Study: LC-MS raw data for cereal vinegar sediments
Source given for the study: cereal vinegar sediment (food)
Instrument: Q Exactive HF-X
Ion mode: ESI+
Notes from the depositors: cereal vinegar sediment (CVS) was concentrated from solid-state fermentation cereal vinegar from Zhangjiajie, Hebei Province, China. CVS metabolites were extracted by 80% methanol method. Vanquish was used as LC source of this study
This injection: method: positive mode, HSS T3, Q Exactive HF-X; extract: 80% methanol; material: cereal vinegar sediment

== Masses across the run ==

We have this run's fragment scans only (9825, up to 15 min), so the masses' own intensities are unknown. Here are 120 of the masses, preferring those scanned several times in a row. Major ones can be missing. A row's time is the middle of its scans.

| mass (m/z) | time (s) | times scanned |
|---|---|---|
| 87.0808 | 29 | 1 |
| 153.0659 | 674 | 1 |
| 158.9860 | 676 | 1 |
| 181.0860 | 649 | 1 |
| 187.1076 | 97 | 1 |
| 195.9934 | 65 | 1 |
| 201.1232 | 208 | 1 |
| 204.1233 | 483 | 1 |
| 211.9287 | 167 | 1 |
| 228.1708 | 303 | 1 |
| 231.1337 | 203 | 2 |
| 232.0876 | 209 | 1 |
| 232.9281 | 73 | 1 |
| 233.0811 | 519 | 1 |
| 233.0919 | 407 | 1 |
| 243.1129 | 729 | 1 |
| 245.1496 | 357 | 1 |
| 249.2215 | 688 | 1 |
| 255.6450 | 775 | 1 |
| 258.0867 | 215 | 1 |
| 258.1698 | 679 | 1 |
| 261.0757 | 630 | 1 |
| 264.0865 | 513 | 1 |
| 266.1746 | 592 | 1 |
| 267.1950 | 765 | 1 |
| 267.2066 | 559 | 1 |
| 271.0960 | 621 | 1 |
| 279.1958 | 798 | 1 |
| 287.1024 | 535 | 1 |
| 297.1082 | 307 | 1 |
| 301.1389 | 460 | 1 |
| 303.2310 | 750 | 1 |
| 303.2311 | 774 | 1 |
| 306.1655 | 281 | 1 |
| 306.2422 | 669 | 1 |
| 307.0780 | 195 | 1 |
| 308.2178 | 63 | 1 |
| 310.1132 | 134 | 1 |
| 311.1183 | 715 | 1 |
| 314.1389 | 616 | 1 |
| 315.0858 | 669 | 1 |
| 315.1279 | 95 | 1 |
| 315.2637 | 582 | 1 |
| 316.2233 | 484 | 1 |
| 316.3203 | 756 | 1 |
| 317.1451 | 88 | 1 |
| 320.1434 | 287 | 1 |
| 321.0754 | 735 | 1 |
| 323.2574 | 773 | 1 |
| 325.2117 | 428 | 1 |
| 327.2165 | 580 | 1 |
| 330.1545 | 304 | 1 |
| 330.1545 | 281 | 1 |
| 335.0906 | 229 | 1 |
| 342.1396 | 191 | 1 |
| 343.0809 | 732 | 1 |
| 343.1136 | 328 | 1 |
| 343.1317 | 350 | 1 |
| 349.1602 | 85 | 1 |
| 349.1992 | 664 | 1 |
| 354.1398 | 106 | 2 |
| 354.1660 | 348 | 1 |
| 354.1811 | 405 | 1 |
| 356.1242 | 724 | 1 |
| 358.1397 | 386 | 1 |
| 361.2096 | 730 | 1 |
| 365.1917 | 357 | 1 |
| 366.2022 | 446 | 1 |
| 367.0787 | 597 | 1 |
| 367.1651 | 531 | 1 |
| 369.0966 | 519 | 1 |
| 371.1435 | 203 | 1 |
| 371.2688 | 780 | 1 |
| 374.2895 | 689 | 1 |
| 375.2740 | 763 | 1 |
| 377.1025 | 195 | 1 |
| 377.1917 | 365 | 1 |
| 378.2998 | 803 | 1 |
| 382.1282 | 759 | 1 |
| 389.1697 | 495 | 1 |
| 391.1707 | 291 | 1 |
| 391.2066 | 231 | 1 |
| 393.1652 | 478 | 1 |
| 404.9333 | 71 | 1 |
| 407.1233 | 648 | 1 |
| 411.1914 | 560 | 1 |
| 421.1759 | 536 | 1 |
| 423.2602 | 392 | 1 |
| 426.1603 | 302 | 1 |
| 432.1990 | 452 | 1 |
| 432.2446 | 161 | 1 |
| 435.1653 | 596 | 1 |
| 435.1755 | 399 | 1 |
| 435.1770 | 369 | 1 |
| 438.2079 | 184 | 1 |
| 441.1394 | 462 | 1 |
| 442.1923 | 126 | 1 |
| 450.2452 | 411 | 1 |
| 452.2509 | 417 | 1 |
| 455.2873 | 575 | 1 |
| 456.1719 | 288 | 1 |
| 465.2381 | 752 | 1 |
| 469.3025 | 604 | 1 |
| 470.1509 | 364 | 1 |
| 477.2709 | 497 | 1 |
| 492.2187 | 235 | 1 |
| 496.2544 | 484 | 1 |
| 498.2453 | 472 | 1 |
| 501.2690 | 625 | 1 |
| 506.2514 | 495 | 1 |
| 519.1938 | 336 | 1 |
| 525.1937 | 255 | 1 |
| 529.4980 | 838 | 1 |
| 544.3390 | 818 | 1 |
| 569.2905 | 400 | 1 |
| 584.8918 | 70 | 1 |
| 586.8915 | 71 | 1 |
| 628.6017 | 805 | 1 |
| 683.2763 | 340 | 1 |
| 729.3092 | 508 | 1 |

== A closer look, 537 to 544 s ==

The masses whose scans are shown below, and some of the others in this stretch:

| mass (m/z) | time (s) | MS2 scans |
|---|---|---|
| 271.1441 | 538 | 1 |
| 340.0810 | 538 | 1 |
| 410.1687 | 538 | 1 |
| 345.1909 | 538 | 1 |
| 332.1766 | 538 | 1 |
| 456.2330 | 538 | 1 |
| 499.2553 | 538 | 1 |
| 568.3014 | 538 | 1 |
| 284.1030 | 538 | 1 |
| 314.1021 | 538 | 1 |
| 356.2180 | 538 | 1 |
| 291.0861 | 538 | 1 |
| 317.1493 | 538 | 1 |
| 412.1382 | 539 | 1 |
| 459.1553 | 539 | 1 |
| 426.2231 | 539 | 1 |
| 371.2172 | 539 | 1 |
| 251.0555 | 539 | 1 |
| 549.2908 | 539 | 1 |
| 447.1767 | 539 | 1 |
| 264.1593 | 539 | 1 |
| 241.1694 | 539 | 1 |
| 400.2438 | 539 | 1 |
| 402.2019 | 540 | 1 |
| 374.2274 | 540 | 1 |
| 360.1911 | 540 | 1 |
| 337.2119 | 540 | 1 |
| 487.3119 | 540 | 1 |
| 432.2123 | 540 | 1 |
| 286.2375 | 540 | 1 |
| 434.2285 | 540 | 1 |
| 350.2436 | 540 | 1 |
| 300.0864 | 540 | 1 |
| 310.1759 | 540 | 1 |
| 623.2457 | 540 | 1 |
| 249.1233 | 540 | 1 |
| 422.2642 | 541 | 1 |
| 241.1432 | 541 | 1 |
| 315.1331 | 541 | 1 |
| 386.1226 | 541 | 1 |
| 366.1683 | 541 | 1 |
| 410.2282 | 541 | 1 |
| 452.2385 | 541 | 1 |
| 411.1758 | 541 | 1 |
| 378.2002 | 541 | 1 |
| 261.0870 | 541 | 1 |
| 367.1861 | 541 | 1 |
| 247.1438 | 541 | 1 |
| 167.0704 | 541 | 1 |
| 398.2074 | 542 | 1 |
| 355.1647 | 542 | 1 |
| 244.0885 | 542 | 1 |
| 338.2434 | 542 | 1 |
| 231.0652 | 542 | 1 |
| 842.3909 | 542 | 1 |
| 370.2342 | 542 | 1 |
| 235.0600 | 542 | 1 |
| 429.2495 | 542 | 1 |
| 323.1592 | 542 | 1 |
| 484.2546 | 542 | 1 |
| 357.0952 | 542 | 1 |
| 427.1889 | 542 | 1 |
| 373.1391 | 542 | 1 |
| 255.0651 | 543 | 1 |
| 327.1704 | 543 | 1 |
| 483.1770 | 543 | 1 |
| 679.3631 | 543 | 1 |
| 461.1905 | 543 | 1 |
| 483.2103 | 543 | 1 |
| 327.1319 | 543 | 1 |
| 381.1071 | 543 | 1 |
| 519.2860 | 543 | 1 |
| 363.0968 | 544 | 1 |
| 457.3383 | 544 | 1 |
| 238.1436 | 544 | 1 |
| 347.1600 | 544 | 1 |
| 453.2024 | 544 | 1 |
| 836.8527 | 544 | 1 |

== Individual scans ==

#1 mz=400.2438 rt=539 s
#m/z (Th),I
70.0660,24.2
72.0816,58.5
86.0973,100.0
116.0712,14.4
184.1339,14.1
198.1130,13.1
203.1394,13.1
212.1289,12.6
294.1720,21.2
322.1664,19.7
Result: Tentative composition C19H34N3O6+.
Fragment ions: 70.0660 C4H8N+; 72.0816 C4H10N+; 86.0973 C5H12N+; 116.0712 C5H10NO2+; 184.1339 C10H18NO2+; 198.1130 C10H16NO3+; 203.1394 C9H19N2O3+; 212.1289 C11H18NO3+; 294.1720 C16H24NO4+; 322.1664 C17H24NO5+

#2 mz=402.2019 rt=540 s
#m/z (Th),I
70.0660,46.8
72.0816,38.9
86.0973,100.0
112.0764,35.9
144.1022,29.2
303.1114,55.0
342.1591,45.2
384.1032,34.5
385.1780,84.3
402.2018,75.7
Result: Tentative composition C21H28N3O5+.
Fragment ions: 70.0660 C4H8N+; 72.0816 C4H10N+; 86.0973 C5H12N+; 112.0764 C6H10NO+; 144.1022 C7H14NO2+; 303.1114 C16H17NO5+•; 342.1591 C19H22N2O4+•; 385.1780 C21H25N2O5+; 402.2018 C21H28N3O5+ (precursor)

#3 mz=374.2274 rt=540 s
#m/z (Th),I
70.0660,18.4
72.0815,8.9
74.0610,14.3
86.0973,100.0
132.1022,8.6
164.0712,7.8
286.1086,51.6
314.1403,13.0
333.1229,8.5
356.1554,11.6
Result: C17H32N3O6+; most likely C17H31N3O6 as [M+H]+. No structure assigned.
Fragment ions: 70.0660 C4H8N+; 72.0815 C4H10N+; 74.0610 C3H8NO+; 86.0973 C5H12N+; 132.1022 C6H14NO2+; 164.0712 C9H10NO2+

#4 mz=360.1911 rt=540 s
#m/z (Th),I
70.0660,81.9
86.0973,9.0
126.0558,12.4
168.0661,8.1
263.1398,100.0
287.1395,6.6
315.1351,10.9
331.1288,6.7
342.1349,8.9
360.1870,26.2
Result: Tentatively Pro-Pro-Phe, O=C(O)C(Cc1ccccc1)NC(=O)C1CCCN1C(=O)C1CCCN1 or a related isomer (C19H25N3O4, [M+H]+).
Fragment ions: 70.0660 C4H8N+; 86.0973 C5H12N+; 126.0558 C6H8NO2+; 168.0661 C8H10NO3+; 263.1398 C14H19N2O3+; 287.1395 C16H19N2O3+; 315.1351 C17H19N2O4+
Chance of each structure for C19H25N3O4 [M+H]+: Pro-Pro-Phe, O=C(O)C(Cc1ccccc1)NC(=O)C1CCCN1C(=O)C1CCCN1 0.31; not listed 0.69

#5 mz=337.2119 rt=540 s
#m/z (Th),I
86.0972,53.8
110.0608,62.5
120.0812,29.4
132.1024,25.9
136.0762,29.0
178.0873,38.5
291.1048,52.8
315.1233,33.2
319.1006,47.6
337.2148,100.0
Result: Tentative composition C18H29N2O4+. A better scan would help confirm this.
Fragment ions: 86.0972 C5H12N+; 110.0608 C6H8NO+; 120.0812 C8H10N+; 132.1024 C6H14NO2+; 136.0762 C8H10NO+; 178.0873 C10H12NO2+; 337.2148 C18H29N2O4+ (precursor)

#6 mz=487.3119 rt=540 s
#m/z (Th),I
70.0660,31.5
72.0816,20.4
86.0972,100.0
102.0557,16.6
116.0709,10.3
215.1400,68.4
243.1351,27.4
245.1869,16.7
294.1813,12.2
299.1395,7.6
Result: Tentative composition C23H43N4O7+. This spectrum alone may not be enough to confirm it.
Fragment ions: 70.0660 C4H8N+; 72.0816 C4H10N+; 86.0972 C5H12N+; 102.0557 C4H8NO2+; 116.0709 C5H10NO2+; 215.1400 C10H19N2O3+; 243.1351 C11H19N2O4+; 245.1869 C12H25N2O3+

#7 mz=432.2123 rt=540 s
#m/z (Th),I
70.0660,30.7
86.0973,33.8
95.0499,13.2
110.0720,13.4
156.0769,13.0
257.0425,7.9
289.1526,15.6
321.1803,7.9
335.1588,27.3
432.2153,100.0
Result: By mass alone: 156.0769 C6H10N3O2+, 110.0720 C5H8N3+, 95.0499 C6H7O+, 86.0973 C5H12N+, 70.0660 C4H8N+. Often a marker: 110.0720 (histidine immonium), 86.0973 (leucine or isoleucine immonium), 70.0660 (proline immonium); isomers are possible.

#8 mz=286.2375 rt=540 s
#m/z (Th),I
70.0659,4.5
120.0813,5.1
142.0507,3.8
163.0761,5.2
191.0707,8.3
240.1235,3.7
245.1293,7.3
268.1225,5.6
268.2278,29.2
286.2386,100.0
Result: Tentative composition C16H32NO3+. This spectrum alone may not be enough to confirm it.

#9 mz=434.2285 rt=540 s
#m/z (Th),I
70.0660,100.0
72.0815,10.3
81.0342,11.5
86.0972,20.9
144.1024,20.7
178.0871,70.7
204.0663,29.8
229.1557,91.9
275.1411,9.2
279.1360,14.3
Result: C22H32N3O6+; most likely C22H31N3O6 as [M+H]+. No structure assigned.
Fragment ions: 70.0660 C4H8N+; 72.0815 C4H10N+; 81.0342 C5H5O+; 86.0972 C5H12N+; 144.1024 C7H14NO2+; 178.0871 C10H12NO2+; 204.0663 C11H10NO3+; 229.1557 C11H21N2O3+; 275.1411 C15H19N2O3+; 279.1360 C14H19N2O4+

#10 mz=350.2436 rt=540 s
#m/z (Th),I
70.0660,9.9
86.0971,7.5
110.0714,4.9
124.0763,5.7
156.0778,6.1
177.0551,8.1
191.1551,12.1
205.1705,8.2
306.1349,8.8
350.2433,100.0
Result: By mass alone: 156.0778 C6H10N3O2+, 124.0763 C7H10NO+, 110.0714 C5H8N3+, 86.0971 C5H12N+, 70.0660 C4H8N+. Often a marker: 110.0714 (histidine immonium), 86.0971 (leucine or isoleucine immonium), 70.0660 (proline immonium); isomers are possible.

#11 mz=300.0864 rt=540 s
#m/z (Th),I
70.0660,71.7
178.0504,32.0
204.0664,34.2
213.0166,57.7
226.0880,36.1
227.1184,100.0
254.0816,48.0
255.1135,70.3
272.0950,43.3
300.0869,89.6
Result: C16H14NO5+; most likely C16H13NO5 as [M+H]+. No structure assigned.
Fragment ions: 70.0660 C4H8N+; 178.0504 C9H8NO3+; 204.0664 C11H10NO3+; 226.0880 C14H12NO2+; 254.0816 C15H12NO3+; 300.0869 C16H14NO5+ (precursor)

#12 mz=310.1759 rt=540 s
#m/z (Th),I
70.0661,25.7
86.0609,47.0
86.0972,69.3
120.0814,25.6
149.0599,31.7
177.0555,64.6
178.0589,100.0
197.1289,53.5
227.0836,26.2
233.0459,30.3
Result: By mass alone: 120.0814 C8H10N+, 86.0972 C5H12N+, 86.0609 C4H8NO+, 70.0661 C4H8N+. Often a marker: 120.0814 (phenylalanine immonium), 86.0972 (leucine or isoleucine immonium), 70.0661 (proline immonium); isomers are possible.

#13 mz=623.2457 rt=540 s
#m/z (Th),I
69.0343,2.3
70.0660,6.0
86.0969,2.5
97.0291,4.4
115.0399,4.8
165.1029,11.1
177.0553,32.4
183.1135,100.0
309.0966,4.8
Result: By mass alone: 165.1029 C9H13N2O+, 70.0660 C4H8N+. Formula candidates: C30H35N6O9+, score 0.08.

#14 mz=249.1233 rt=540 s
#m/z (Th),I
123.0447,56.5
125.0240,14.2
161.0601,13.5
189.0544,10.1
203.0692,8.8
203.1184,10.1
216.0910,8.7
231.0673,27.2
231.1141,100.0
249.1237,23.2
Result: Ion formula C13H17N2O3+; adduct and structure open.
Fragment ions: 123.0447 C7H7O2+; 125.0240 C6H5O3+; 161.0601 C10H9O2+; 203.1184 C12H15N2O+; 231.1141 C13H15N2O2+; 249.1237 C13H17N2O3+ (precursor)

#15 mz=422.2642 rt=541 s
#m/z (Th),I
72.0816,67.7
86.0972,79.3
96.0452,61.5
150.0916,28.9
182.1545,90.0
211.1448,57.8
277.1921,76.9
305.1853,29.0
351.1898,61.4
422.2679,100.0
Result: By mass alone: 96.0452 C5H6NO+, 86.0972 C5H12N+, 72.0816 C4H10N+. Often a marker: 86.0972 (leucine or isoleucine immonium); isomers are possible. Formula candidates: C22H36N3O5+, score 0.14.

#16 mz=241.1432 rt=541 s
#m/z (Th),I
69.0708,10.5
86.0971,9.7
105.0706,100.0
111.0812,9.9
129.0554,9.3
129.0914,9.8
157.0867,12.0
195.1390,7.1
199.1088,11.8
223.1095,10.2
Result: C13H21O4+; most likely C13H20O4 as [M+H]+. No structure assigned.
Fragment ions: 69.0708 C5H9+; 105.0706 C8H9+; 111.0812 C7H11O+; 129.0554 C6H9O3+; 129.0914 C7H13O2+; 157.0867 C8H13O3+; 195.1390 C12H19O2+

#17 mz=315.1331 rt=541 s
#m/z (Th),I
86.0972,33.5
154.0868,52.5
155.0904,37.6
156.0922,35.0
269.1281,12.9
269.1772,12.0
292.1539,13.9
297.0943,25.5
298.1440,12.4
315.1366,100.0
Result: Neutral losses: CH2O2 to 269.1281. By mass alone: 154.0868 C8H12NO2+, 86.0972 C5H12N+. Often a marker: 86.0972 (leucine or isoleucine immonium); isomers are possible.

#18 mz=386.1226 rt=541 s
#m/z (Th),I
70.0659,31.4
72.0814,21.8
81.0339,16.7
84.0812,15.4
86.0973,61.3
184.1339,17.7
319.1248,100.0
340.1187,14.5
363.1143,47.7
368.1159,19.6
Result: Tentative composition C18H21NNaO7+. Another ion of the same compound would help confirm this.
Fragment ions: 70.0659 C4H8N+; 72.0814 C4H10N+; 81.0339 C5H5O+; 84.0812 C5H10N+; 86.0973 C5H12N+; 184.1339 C10H18NO2+

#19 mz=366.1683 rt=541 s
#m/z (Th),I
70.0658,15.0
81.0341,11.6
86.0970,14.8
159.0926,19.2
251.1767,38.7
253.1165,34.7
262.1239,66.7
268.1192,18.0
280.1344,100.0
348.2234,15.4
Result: By mass alone: 159.0926 C10H11N2+, 86.0970 C5H12N+, 81.0341 C5H5O+, 70.0658 C4H8N+. Often a marker: 159.0926 (tryptophan immonium); isomers are possible.

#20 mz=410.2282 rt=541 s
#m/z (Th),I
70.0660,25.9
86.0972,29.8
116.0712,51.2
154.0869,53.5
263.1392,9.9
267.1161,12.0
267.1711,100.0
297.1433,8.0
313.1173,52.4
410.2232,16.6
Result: By mass alone: 154.0869 C8H12NO2+, 116.0712 C5H10NO2+, 86.0972 C5H12N+, 70.0660 C4H8N+. Often a marker: 86.0972 (leucine or isoleucine immonium), 70.0660 (proline immonium); isomers are possible.

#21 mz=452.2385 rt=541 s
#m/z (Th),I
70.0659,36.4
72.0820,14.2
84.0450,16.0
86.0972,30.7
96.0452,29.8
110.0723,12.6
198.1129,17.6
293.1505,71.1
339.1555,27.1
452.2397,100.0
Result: Ion formula C22H34N3O7+; adduct and structure open. Another ion of the same compound would help confirm this.
Fragment ions: 70.0659 C4H8N+; 72.0820 C4H10N+; 84.0450 C4H6NO+; 86.0972 C5H12N+; 96.0452 C5H6NO+; 110.0723 C5H8N3+; 198.1129 C10H16NO3+; 293.1505 C15H21N2O4+; 339.1555 C16H23N2O6+; 452.2397 C22H34N3O7+ (precursor)

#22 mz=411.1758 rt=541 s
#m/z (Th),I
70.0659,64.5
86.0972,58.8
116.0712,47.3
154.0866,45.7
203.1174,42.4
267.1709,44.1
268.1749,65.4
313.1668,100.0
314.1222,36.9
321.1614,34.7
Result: By mass alone: 154.0866 C8H12NO2+, 116.0712 C5H10NO2+, 86.0972 C5H12N+, 70.0659 C4H8N+. Often a marker: 86.0972 (leucine or isoleucine immonium), 70.0659 (proline immonium); isomers are possible.

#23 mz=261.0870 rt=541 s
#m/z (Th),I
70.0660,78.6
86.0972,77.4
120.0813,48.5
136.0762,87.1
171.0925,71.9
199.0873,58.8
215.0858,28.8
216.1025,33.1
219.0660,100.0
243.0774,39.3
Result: Ion formula C13H13N2O4+; adduct and structure open.
Fragment ions: 70.0660 C4H8N+; 120.0813 C8H10N+; 136.0762 C8H10NO+; 171.0925 C11H11N2+; 199.0873 C12H11N2O+; 219.0660 C12H11O4+; 243.0774 C13H11N2O3+

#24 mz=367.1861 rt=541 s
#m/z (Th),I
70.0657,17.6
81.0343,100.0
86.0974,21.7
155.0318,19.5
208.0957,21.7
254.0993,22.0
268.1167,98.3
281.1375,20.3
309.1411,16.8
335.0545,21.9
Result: By mass alone: 86.0974 C5H12N+, 81.0343 C5H5O+, 70.0657 C4H8N+. Often a marker: 86.0974 (leucine or isoleucine immonium), 70.0657 (proline immonium); isomers are possible.

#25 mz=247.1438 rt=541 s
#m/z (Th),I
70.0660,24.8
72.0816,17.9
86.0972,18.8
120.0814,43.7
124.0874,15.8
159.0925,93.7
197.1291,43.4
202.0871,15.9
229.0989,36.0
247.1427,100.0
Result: Neutral losses: C2H7N to 202.0871. Formula candidates: C14H19N2O2+, score 0.89. Assuming C14H19N2O2+: fragment formulas: 202.0871 C12H12NO2+, 197.1291 C10H17N2O2+, 159.0925 C10H11N2+, 120.0814 C8H10N+, 86.0972 C5H12N+, 72.0816 C4H10N+, 70.0660 C4H8N+.

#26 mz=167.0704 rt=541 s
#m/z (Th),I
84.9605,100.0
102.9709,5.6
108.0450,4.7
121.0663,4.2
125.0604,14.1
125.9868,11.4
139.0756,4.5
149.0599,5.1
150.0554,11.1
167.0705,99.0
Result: C9H11O3+; most likely C9H10O3 as [M+H]+. No structure assigned. Some main peaks are unassigned, so the spectrum may be mixed.

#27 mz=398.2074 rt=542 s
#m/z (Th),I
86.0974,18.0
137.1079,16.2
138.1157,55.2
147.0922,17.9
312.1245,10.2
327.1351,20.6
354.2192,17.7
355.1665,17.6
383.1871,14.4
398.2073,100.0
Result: Level 4: C22H27N3O4 | [M+H]+.
Fragment ions: 86.0974 C5H12N+; 137.1079 C8H13N2+; 147.0922 C9H11N2+; 312.1245 C18H18NO4+; 327.1351 C18H19N2O4+; 354.2192 C21H28N3O2+; 355.1665 C20H23N2O4+; 383.1871 C21H25N3O4+•; 398.2073 C22H28N3O4+ (precursor)

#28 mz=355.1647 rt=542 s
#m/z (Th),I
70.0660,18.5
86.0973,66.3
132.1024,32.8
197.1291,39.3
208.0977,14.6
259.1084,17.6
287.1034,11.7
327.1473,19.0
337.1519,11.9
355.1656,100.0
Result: Tentative composition C20H23N2O4+. A better scan would help confirm this.
Fragment ions: 70.0660 C4H8N+; 86.0973 C5H12N+; 132.1024 C6H14NO2+; 197.1291 C10H17N2O2+; 208.0977 C11H14NO3+; 259.1084 C14H15N2O3+; 287.1034 C15H15N2O4+; 327.1473 C19H21NO4+•; 355.1656 C20H23N2O4+ (precursor)

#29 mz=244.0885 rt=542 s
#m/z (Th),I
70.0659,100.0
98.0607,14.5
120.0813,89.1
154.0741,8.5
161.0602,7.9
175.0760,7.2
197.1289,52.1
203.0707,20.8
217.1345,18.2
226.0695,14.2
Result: No annotation.

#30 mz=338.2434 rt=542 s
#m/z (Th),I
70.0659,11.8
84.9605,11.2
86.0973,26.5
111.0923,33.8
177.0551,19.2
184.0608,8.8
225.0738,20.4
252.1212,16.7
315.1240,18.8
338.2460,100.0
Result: By mass alone: 111.0923 C6H11N2+, 86.0973 C5H12N+, 70.0659 C4H8N+. Often a marker: 86.0973 (leucine or isoleucine immonium), 70.0659 (proline immonium); isomers are possible.

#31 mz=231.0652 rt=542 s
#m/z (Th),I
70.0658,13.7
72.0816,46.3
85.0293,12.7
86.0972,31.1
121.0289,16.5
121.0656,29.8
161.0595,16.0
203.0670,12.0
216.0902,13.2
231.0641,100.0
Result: By mass alone: 121.0656 C8H9O+, 86.0972 C5H12N+, 85.0293 C4H5O2+, 72.0816 C4H10N+, 70.0658 C4H8N+. Often a marker: 86.0972 (leucine or isoleucine immonium), 70.0658 (proline immonium); isomers are possible. Formula candidates: C9H12KN4O+, score 0.14.

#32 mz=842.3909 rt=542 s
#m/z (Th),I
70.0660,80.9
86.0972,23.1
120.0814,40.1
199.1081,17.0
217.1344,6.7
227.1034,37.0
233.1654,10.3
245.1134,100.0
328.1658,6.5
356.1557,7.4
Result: By mass alone: 120.0814 C8H10N+, 86.0972 C5H12N+, 70.0660 C4H8N+. Often a marker: 120.0814 (phenylalanine immonium), 86.0972 (leucine or isoleucine immonium), 70.0660 (proline immonium); isomers are possible.

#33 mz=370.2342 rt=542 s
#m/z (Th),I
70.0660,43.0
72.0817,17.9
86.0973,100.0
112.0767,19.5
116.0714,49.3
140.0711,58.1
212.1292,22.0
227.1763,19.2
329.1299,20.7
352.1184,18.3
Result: Tentative composition C18H32N3O5+.
Fragment ions: 70.0660 C4H8N+; 72.0817 C4H10N+; 86.0973 C5H12N+; 112.0767 C6H10NO+; 116.0714 C5H10NO2+; 140.0711 C7H10NO2+; 212.1292 C11H18NO3+; 227.1763 C12H23N2O2+

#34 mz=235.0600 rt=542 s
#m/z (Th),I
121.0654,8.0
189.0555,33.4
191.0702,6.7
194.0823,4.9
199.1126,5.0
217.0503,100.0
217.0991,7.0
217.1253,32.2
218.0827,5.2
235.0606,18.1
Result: C12H11O5+; most likely C12H10O5 as [M+H]+. No structure assigned.
Fragment ions: 121.0654 C8H9O+; 189.0555 C11H9O3+; 191.0702 C11H11O3+; 217.0503 C12H9O4+; 235.0606 C12H11O5+ (precursor)

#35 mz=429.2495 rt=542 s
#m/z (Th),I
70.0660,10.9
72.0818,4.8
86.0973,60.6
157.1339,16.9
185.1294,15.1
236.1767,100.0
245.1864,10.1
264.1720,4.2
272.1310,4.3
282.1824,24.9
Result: By mass alone: 157.1339 C8H17N2O+, 86.0973 C5H12N+, 70.0660 C4H8N+. Often a marker: 86.0973 (leucine or isoleucine immonium); isomers are possible. Formula candidates: C23H33N4O4+, score 0.34.

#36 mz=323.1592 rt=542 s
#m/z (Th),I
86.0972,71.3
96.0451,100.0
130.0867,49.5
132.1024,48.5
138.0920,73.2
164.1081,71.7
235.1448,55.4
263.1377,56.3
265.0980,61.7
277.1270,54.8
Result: C16H23N2O5+; most likely C16H22N2O5 as [M+H]+. No structure assigned.
Fragment ions: 86.0972 C5H12N+; 96.0451 C5H6NO+; 130.0867 C6H12NO2+; 132.1024 C6H14NO2+; 138.0920 C8H12NO+; 164.1081 C10H14NO+; 235.1448 C13H19N2O2+

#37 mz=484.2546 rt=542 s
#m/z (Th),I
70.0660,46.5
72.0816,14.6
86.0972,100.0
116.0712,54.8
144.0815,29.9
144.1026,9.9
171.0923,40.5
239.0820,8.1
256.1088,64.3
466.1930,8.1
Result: By mass alone: 171.0923 C11H11N2+, 144.1026 C7H14NO2+, 144.0815 C10H10N+, 116.0712 C5H10NO2+, 86.0972 C5H12N+, 72.0816 C4H10N+, 70.0660 C4H8N+. Often a marker: 86.0972 (leucine or isoleucine immonium), 70.0660 (proline immonium); isomers are possible.

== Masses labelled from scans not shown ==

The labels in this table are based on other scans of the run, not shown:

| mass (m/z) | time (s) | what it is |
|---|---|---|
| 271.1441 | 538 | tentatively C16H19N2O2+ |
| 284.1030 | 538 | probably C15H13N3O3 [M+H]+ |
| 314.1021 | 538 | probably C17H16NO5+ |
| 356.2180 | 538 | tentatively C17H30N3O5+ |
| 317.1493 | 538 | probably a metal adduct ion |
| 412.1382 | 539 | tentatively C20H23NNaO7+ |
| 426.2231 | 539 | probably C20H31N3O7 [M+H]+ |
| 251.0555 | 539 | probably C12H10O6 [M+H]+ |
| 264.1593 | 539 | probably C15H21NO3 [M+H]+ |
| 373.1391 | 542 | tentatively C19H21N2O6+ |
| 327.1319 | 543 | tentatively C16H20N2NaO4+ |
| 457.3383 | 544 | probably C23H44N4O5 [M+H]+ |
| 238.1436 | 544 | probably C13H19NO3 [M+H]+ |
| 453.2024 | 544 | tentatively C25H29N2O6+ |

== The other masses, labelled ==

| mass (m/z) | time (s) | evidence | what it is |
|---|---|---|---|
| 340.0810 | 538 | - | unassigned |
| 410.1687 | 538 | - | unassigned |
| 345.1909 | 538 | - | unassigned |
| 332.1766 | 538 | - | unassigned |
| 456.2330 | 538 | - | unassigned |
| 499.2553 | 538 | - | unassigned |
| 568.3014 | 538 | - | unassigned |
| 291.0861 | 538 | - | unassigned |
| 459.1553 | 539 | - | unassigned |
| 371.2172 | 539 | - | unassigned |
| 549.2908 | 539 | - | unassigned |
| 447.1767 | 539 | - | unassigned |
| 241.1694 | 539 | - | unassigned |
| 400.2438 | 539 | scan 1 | tentatively C19H34N3O6+ |
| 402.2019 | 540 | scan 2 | tentatively C21H28N3O5+ |
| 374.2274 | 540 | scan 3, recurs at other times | probably C17H31N3O6 [M+H]+ (perhaps background, or a peak's tail) |
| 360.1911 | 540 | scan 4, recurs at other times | tentatively Pro-Pro-Phe or an isomer, C19H25N3O4 [M+H]+ (perhaps background, or a peak's tail) |
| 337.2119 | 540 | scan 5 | tentatively C18H29N2O4+ |
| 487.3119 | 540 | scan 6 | tentatively C23H43N4O7+ |
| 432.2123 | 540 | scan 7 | unassigned |
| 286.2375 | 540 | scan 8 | tentatively C16H32NO3+ |
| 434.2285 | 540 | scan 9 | probably C22H31N3O6 [M+H]+ |
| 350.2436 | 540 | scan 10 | unassigned |
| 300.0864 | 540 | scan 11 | probably C16H13NO5 [M+H]+ |
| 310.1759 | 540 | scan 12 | unassigned |
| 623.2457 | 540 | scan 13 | unassigned |
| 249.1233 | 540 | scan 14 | C13H17N2O3+ |
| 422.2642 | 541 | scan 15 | unassigned |
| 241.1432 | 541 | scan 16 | probably C13H20O4 [M+H]+ |
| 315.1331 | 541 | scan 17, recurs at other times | unassigned (perhaps background, or a peak's tail) |
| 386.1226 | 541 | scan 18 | tentatively C18H21NNaO7+ |
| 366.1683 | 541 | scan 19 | unassigned |
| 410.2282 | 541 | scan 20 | unassigned |
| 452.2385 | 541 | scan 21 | probably C22H34N3O7+ |
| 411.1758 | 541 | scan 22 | unassigned |
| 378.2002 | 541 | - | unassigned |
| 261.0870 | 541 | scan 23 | C13H13N2O4+ |
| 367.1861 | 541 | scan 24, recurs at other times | unassigned (perhaps background, or a peak's tail) |
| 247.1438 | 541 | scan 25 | unassigned |
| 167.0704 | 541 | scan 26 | probably C9H10O3 [M+H]+ (the spectrum may be mixed) |
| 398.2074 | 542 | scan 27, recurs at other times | probably C22H27N3O4 [M+H]+ (perhaps background, or a peak's tail) |
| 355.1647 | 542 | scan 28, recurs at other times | tentatively C20H23N2O4+ (perhaps background, or a peak's tail) |
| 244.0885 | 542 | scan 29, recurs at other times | unassigned (perhaps background, or a peak's tail) |
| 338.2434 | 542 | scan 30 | unassigned |
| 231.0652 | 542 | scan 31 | unassigned |
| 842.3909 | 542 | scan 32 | unassigned |
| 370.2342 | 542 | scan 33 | tentatively C18H32N3O5+ |
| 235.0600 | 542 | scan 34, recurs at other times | probably C12H10O5 [M+H]+ (perhaps background, or a peak's tail) |
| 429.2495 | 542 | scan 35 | unassigned |
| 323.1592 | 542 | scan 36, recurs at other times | probably C16H22N2O5 [M+H]+ (perhaps background, or a peak's tail) |
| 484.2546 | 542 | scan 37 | unassigned |
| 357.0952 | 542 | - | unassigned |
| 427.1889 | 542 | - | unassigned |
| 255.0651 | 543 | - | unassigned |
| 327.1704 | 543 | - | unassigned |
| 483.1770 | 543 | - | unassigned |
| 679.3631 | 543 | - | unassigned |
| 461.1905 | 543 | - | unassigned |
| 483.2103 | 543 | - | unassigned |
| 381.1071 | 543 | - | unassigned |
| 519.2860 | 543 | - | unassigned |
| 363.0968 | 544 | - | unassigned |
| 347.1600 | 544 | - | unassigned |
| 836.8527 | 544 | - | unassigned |